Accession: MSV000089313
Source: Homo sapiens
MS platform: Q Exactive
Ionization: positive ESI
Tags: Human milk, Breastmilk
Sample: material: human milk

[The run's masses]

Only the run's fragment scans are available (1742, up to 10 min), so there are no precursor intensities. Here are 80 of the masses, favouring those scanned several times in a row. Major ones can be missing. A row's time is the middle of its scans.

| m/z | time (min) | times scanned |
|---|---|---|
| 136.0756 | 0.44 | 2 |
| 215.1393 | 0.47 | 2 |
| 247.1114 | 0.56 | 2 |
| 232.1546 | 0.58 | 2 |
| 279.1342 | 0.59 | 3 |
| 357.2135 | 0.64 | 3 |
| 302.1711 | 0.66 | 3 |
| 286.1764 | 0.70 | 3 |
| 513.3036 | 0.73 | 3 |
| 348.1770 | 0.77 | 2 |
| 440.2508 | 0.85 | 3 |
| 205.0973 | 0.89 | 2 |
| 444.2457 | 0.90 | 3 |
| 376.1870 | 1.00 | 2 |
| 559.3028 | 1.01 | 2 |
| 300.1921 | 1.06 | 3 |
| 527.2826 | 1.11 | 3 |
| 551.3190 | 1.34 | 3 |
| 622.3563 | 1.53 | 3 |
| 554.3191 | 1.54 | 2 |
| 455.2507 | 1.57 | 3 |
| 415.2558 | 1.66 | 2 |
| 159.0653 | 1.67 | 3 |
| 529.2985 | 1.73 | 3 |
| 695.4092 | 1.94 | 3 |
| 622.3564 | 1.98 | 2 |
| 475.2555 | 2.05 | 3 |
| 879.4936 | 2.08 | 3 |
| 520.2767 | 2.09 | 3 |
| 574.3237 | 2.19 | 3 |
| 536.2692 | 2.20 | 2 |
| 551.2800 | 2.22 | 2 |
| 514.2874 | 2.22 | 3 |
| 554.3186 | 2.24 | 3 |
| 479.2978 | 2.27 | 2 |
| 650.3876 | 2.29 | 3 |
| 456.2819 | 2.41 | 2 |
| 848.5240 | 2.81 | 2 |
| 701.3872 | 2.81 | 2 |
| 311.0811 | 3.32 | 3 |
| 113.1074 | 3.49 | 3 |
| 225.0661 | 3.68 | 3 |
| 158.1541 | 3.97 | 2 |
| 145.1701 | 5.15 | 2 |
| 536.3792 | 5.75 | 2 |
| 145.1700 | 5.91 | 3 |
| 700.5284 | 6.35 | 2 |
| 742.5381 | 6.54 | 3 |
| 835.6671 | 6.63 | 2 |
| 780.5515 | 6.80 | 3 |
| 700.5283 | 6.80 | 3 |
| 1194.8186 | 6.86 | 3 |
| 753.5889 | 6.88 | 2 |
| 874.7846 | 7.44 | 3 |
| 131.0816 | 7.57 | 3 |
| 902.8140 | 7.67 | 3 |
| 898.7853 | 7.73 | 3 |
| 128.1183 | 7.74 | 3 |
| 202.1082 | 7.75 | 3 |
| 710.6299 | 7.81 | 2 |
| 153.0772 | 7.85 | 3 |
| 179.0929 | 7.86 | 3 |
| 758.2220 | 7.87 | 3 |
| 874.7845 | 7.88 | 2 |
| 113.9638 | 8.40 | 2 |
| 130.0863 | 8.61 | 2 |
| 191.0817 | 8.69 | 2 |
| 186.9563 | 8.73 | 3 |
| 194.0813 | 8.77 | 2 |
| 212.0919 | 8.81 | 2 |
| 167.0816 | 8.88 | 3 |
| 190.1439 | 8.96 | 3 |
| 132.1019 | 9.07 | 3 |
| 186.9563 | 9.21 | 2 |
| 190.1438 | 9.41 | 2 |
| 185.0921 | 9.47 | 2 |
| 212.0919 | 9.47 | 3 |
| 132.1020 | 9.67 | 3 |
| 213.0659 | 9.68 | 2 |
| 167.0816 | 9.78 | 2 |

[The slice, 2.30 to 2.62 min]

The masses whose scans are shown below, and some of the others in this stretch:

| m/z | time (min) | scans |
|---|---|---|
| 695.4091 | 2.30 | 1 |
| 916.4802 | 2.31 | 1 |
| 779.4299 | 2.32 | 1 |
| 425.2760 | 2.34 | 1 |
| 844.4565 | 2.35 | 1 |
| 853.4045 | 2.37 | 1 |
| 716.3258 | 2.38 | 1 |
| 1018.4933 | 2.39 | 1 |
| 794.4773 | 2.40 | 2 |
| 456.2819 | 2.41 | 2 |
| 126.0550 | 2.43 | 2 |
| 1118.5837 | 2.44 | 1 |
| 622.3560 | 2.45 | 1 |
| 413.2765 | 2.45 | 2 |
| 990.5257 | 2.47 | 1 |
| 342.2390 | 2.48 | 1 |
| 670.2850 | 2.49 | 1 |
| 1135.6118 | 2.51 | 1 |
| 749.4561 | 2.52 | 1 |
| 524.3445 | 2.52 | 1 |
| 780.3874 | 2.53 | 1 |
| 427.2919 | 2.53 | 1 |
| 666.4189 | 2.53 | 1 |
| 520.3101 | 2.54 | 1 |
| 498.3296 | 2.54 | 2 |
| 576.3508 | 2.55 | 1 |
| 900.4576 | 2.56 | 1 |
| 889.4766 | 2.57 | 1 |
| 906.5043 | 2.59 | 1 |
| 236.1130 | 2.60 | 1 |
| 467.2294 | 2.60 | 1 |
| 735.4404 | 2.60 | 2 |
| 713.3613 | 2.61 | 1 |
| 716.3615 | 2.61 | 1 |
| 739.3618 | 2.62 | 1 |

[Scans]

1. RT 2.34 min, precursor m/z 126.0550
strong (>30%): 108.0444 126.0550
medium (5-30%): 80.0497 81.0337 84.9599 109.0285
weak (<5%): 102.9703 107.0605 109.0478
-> C6H8NO2+; most likely C6H7NO2 as [M+H]+. No structure assigned. Likely class: Phenols.
Peak formulas, by exact mass: m/z 126.0550 precursor | m/z 109.0285 C6H5O2+ | m/z 108.0444 C6H6NO+ | m/z 81.0337 C5H5O+ | m/z 80.0497 C5H6N+
Possible structures for C6H7NO2 [M+H]+ (probability): 0.11 4-aminobenzene-1,3-diol, Nc1ccc(O)cc1O | 0.11 4-Aminocatechol, Nc1ccc(O)c(O)c1 | 0.07 3-aminobenzene-1,2-diol, Nc1cccc(O)c1O | 0.05 2-aminobenzene-1,3-diol, Nc1c(O)cccc1O | 0.04 aminohydroquinone, Nc1cc(O)ccc1O | 0.62 other

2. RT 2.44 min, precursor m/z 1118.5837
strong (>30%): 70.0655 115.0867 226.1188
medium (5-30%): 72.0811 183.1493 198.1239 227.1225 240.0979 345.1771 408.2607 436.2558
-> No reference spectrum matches. No confident formula. Small ions: 115.0867 C5H11N2O+, 72.0811 C4H10N+, 70.0655 C4H8N+.

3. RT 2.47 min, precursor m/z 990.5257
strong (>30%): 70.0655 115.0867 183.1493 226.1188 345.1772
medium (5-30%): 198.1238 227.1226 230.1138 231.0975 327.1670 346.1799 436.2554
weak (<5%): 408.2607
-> Best ion formula, uncertain: C45H72N11O14+. Likely class: Polypeptides.
Peak formulas, by exact mass: m/z 345.1772 C14H25N4O6+ | m/z 231.0975 C9H15N2O5+ | m/z 230.1138 C9H16N3O4+ | m/z 226.1188 C10H16N3O3+ | m/z 198.1238 C9H16N3O2+ | m/z 183.1493 C10H19N2O+ | m/z 115.0867 C5H11N2O+ | m/z 70.0655 C4H8N+

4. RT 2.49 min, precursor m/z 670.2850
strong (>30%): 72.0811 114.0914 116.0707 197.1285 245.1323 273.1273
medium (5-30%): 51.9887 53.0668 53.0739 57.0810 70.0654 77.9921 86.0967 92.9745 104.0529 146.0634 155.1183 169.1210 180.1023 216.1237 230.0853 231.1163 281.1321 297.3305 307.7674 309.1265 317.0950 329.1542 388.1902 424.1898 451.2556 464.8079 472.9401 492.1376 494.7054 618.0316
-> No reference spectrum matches. No confident formula. Small ions: 155.1183 C8H15N2O+, 116.0707 C5H10NO2+, 114.0914 C6H12NO+, 86.0967 C5H12N+, 72.0811 C4H10N+, 70.0654 C4H8N+.

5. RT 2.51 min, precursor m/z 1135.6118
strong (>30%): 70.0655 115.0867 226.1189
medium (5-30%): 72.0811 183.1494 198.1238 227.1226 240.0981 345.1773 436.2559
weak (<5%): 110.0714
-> Best ion formula, uncertain: C50H83N14O16+.
Peak formulas, by exact mass: m/z 345.1773 C14H25N4O6+ | m/z 240.0981 C10H14N3O4+ | m/z 226.1189 C10H16N3O3+ | m/z 198.1238 C9H16N3O2+ | m/z 183.1494 C10H19N2O+ | m/z 115.0867 C5H11N2O+ | m/z 110.0714 C5H8N3+ | m/z 72.0811 C4H10N+ | m/z 70.0655 C4H8N+

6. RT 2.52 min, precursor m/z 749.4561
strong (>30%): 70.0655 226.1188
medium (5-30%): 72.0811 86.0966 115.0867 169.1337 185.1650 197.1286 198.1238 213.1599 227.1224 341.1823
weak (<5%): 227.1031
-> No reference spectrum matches. No confident formula. Small ions: 169.1337 C9H17N2O+, 115.0867 C5H11N2O+, 86.0966 C5H12N+, 72.0811 C4H10N+, 70.0655 C4H8N+.

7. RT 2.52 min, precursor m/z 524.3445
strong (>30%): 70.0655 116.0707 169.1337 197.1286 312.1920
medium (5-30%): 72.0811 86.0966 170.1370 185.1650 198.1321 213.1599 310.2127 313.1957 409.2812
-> [M+H]+ of C26H45N5O6; a weak lead is CC(C)CC(NC(=O)C(N)C(C)C)C(=O)N1CCCC1C(=O)NC(C(=O)N1CCCC1C(=O)O)C(C)C or something close to it. Likely class: Polypeptides.
Peak formulas, by exact mass: m/z 409.2812 C21H37N4O4+ | m/z 312.1920 C15H26N3O4+ | m/z 310.2127 C16H28N3O3+ | m/z 213.1599 C11H21N2O2+ | m/z 197.1286 C10H17N2O2+ | m/z 185.1650 C10H21N2O+ | m/z 169.1337 C9H17N2O+ | m/z 116.0707 C5H10NO2+ | m/z 86.0966 C5H12N+ | m/z 72.0811 C4H10N+ | m/z 70.0655 C4H8N+

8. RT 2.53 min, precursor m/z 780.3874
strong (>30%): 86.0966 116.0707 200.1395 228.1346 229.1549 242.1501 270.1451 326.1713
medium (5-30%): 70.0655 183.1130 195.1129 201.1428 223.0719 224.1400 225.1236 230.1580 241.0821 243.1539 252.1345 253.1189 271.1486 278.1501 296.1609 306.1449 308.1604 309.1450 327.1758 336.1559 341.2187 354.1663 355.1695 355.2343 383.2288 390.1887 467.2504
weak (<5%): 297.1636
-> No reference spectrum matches. No confident formula. Small ions: 116.0707 C5H10NO2+, 86.0966 C5H12N+, 70.0655 C4H8N+.

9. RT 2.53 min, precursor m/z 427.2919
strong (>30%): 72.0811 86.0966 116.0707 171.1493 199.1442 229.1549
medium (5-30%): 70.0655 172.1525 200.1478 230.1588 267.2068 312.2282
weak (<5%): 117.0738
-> C21H39N4O5+; most likely C21H38N4O5 as [M+H]+. No structure assigned.
Peak formulas, by exact mass: m/z 312.2282 C16H30N3O3+ | m/z 267.2068 C15H27N2O2+ | m/z 229.1549 C11H21N2O3+ | m/z 199.1442 C10H19N2O2+ | m/z 171.1493 C9H19N2O+ | m/z 116.0707 C5H10NO2+ | m/z 86.0966 C5H12N+ | m/z 72.0811 C4H10N+ | m/z 70.0655 C4H8N+
Possible structures for C21H38N4O5 [M+H]+ (probability): 0.09 CC(C)CC(NC(=O)C(NC(=O)C(N)C(C)C)C(C)C)C(=O)N1CCCC1C(=O)O (in silico) | 0.05 CCC(C)C(NC(=O)C(NC(=O)C(N)C(C)C)C(C)C)C(=O)N1CCCC1C(=O)O (in silico) | 0.86 other

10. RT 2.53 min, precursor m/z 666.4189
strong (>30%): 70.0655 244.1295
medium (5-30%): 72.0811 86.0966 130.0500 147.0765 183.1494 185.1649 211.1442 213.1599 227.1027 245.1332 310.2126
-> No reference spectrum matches. No confident formula. Small ions: 147.0765 C5H11N2O3+, 130.0500 C5H8NO3+, 86.0966 C5H12N+, 72.0811 C4H10N+, 70.0655 C4H8N+.

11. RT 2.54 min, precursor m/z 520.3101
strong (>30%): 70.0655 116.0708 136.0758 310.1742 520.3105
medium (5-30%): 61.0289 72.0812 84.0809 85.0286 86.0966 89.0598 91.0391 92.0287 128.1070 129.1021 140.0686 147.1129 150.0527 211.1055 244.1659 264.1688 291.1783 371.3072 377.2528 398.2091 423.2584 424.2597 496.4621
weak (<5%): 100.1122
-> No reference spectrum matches. No confident formula. Small ions: 147.1129 C6H15N2O2+, 136.0758 C8H10NO+, 129.1021 C6H13N2O+, 128.1070 C7H14NO+, 116.0708 C5H10NO2+, 91.0391 C3H7O3+, 89.0598 C4H9O2+, 86.0966 C5H12N+, 85.0286 C4H5O2+, 84.0809 C5H10N+, 72.0812 C4H10N+, 70.0655 C4H8N+, 61.0289 C2H5O2+.

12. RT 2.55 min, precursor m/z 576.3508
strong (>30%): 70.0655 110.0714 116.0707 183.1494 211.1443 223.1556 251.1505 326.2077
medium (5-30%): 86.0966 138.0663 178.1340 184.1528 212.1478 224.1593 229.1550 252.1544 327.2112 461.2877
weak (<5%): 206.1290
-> C28H46N7O6+; most likely C28H45N7O6 as [M+H]+. No structure assigned. Likely class: Polypeptides.
Peak formulas, by exact mass: m/z 461.2877 C23H37N6O4+ | m/z 326.2077 C16H28N3O4+ | m/z 251.1505 C12H19N4O2+ | m/z 229.1550 C11H21N2O3+ | m/z 223.1556 C11H19N4O+ | m/z 211.1443 C11H19N2O2+ | m/z 206.1290 C11H16N3O+ | m/z 183.1494 C10H19N2O+ | m/z 178.1340 C10H16N3+ | m/z 138.0663 C6H8N3O+ | m/z 116.0707 C5H10NO2+ | m/z 110.0714 C5H8N3+ | m/z 86.0966 C5H12N+ | m/z 70.0655 C4H8N+

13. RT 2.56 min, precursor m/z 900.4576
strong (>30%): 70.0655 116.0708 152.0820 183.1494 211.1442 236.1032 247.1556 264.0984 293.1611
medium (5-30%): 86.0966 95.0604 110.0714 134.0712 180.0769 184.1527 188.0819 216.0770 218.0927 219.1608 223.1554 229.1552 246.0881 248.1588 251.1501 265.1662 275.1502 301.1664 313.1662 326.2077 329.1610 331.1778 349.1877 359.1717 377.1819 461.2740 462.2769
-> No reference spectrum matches. No confident formula. Small ions: 152.0820 C7H10N3O+, 134.0712 C7H8N3+, 116.0708 C5H10NO2+, 110.0714 C5H8N3+, 95.0604 C5H7N2+, 86.0966 C5H12N+, 70.0655 C4H8N+.

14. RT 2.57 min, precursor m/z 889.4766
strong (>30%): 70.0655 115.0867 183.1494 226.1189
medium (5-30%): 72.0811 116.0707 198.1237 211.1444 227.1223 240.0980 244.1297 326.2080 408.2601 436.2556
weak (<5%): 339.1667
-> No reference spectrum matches. No confident formula. Small ions: 116.0707 C5H10NO2+, 115.0867 C5H11N2O+, 72.0811 C4H10N+, 70.0655 C4H8N+.

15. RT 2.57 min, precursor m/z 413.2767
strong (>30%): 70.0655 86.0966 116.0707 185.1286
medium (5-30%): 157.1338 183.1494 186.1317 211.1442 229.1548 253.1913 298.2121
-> [M+H]+ of C20H36N4O5; a weak lead is CCC(C)C(N)C(=O)NC(CC(C)C)C(=O)NC(C)C(=O)N1CCCC1C(=O)O or something close to it. Likely class: Polypeptides.
Peak formulas, by exact mass: m/z 298.2121 C15H28N3O3+ | m/z 253.1913 C14H25N2O2+ | m/z 229.1548 C11H21N2O3+ | m/z 211.1442 C11H19N2O2+ | m/z 185.1286 C9H17N2O2+ | m/z 183.1494 C10H19N2O+ | m/z 157.1338 C8H17N2O+ | m/z 116.0707 C5H10NO2+ | m/z 86.0966 C5H12N+ | m/z 70.0655 C4H8N+

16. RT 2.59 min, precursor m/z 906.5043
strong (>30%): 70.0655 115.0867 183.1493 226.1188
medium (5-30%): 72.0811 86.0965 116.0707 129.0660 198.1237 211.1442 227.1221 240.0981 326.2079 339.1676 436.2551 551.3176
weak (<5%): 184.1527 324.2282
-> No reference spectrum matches. No confident formula. Small ions: 129.0660 C5H9N2O2+, 116.0707 C5H10NO2+, 115.0867 C5H11N2O+, 86.0965 C5H12N+, 72.0811 C4H10N+, 70.0655 C4H8N+.

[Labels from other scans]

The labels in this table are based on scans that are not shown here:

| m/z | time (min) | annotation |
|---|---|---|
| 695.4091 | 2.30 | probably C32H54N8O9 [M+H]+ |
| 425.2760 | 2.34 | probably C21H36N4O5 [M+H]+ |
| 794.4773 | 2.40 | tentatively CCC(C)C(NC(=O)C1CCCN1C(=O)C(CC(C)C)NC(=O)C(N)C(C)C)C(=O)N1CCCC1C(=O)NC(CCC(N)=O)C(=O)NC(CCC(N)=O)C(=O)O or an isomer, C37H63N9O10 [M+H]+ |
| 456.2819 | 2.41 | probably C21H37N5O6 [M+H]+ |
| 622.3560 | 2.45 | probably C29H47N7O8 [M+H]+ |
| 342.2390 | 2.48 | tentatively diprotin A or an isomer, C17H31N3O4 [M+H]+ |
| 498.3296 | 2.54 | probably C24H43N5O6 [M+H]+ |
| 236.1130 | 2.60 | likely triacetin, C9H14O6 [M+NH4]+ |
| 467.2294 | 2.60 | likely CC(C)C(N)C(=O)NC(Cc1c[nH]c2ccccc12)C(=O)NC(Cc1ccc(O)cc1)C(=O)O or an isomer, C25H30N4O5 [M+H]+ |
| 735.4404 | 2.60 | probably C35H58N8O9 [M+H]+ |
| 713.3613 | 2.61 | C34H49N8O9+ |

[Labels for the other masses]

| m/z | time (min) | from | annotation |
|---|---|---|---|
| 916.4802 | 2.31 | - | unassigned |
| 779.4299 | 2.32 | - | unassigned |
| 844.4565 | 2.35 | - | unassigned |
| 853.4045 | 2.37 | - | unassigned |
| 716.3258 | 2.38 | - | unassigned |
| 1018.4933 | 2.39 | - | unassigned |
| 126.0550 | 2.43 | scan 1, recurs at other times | probably C6H7NO2 [M+H]+ (perhaps background, or a peak's tail) |
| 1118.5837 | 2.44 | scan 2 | unassigned |
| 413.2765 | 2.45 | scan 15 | tentatively CCC(C)C(N)C(=O)NC(CC(C)C)C(=O)NC(C)C(=O)N1CCCC1C(=O)O or an isomer, C20H36N4O5 [M+H]+ |
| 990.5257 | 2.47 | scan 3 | tentatively C45H72N11O14+ |
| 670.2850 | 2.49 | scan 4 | unassigned |
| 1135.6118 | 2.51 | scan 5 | tentatively C50H83N14O16+ |
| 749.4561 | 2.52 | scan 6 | unassigned |
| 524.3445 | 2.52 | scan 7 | tentatively CC(C)CC(NC(=O)C(N)C(C)C)C(=O)N1CCCC1C(=O)NC(C(=O)N1CCCC1C(=O)O)C(C)C or an isomer, C26H45N5O6 [M+H]+ |
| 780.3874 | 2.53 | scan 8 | unassigned |
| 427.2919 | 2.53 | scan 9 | probably C21H38N4O5 [M+H]+ |
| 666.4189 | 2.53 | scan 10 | unassigned |
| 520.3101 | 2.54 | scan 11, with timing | probably [M+Na]+ of the molecule that gives 498.3296 (C24H43N5O6) |
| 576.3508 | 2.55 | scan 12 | probably C28H45N7O6 [M+H]+ |
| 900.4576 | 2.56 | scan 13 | unassigned |
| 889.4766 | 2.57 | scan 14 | unassigned |
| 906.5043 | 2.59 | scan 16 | unassigned |
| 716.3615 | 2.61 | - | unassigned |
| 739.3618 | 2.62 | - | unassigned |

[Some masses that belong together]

- At 2.54 min, 2 masses probably come from one molecule, C24H43N5O6: 498.3296 [M+H]+ and 520.3101 [M+Na]+.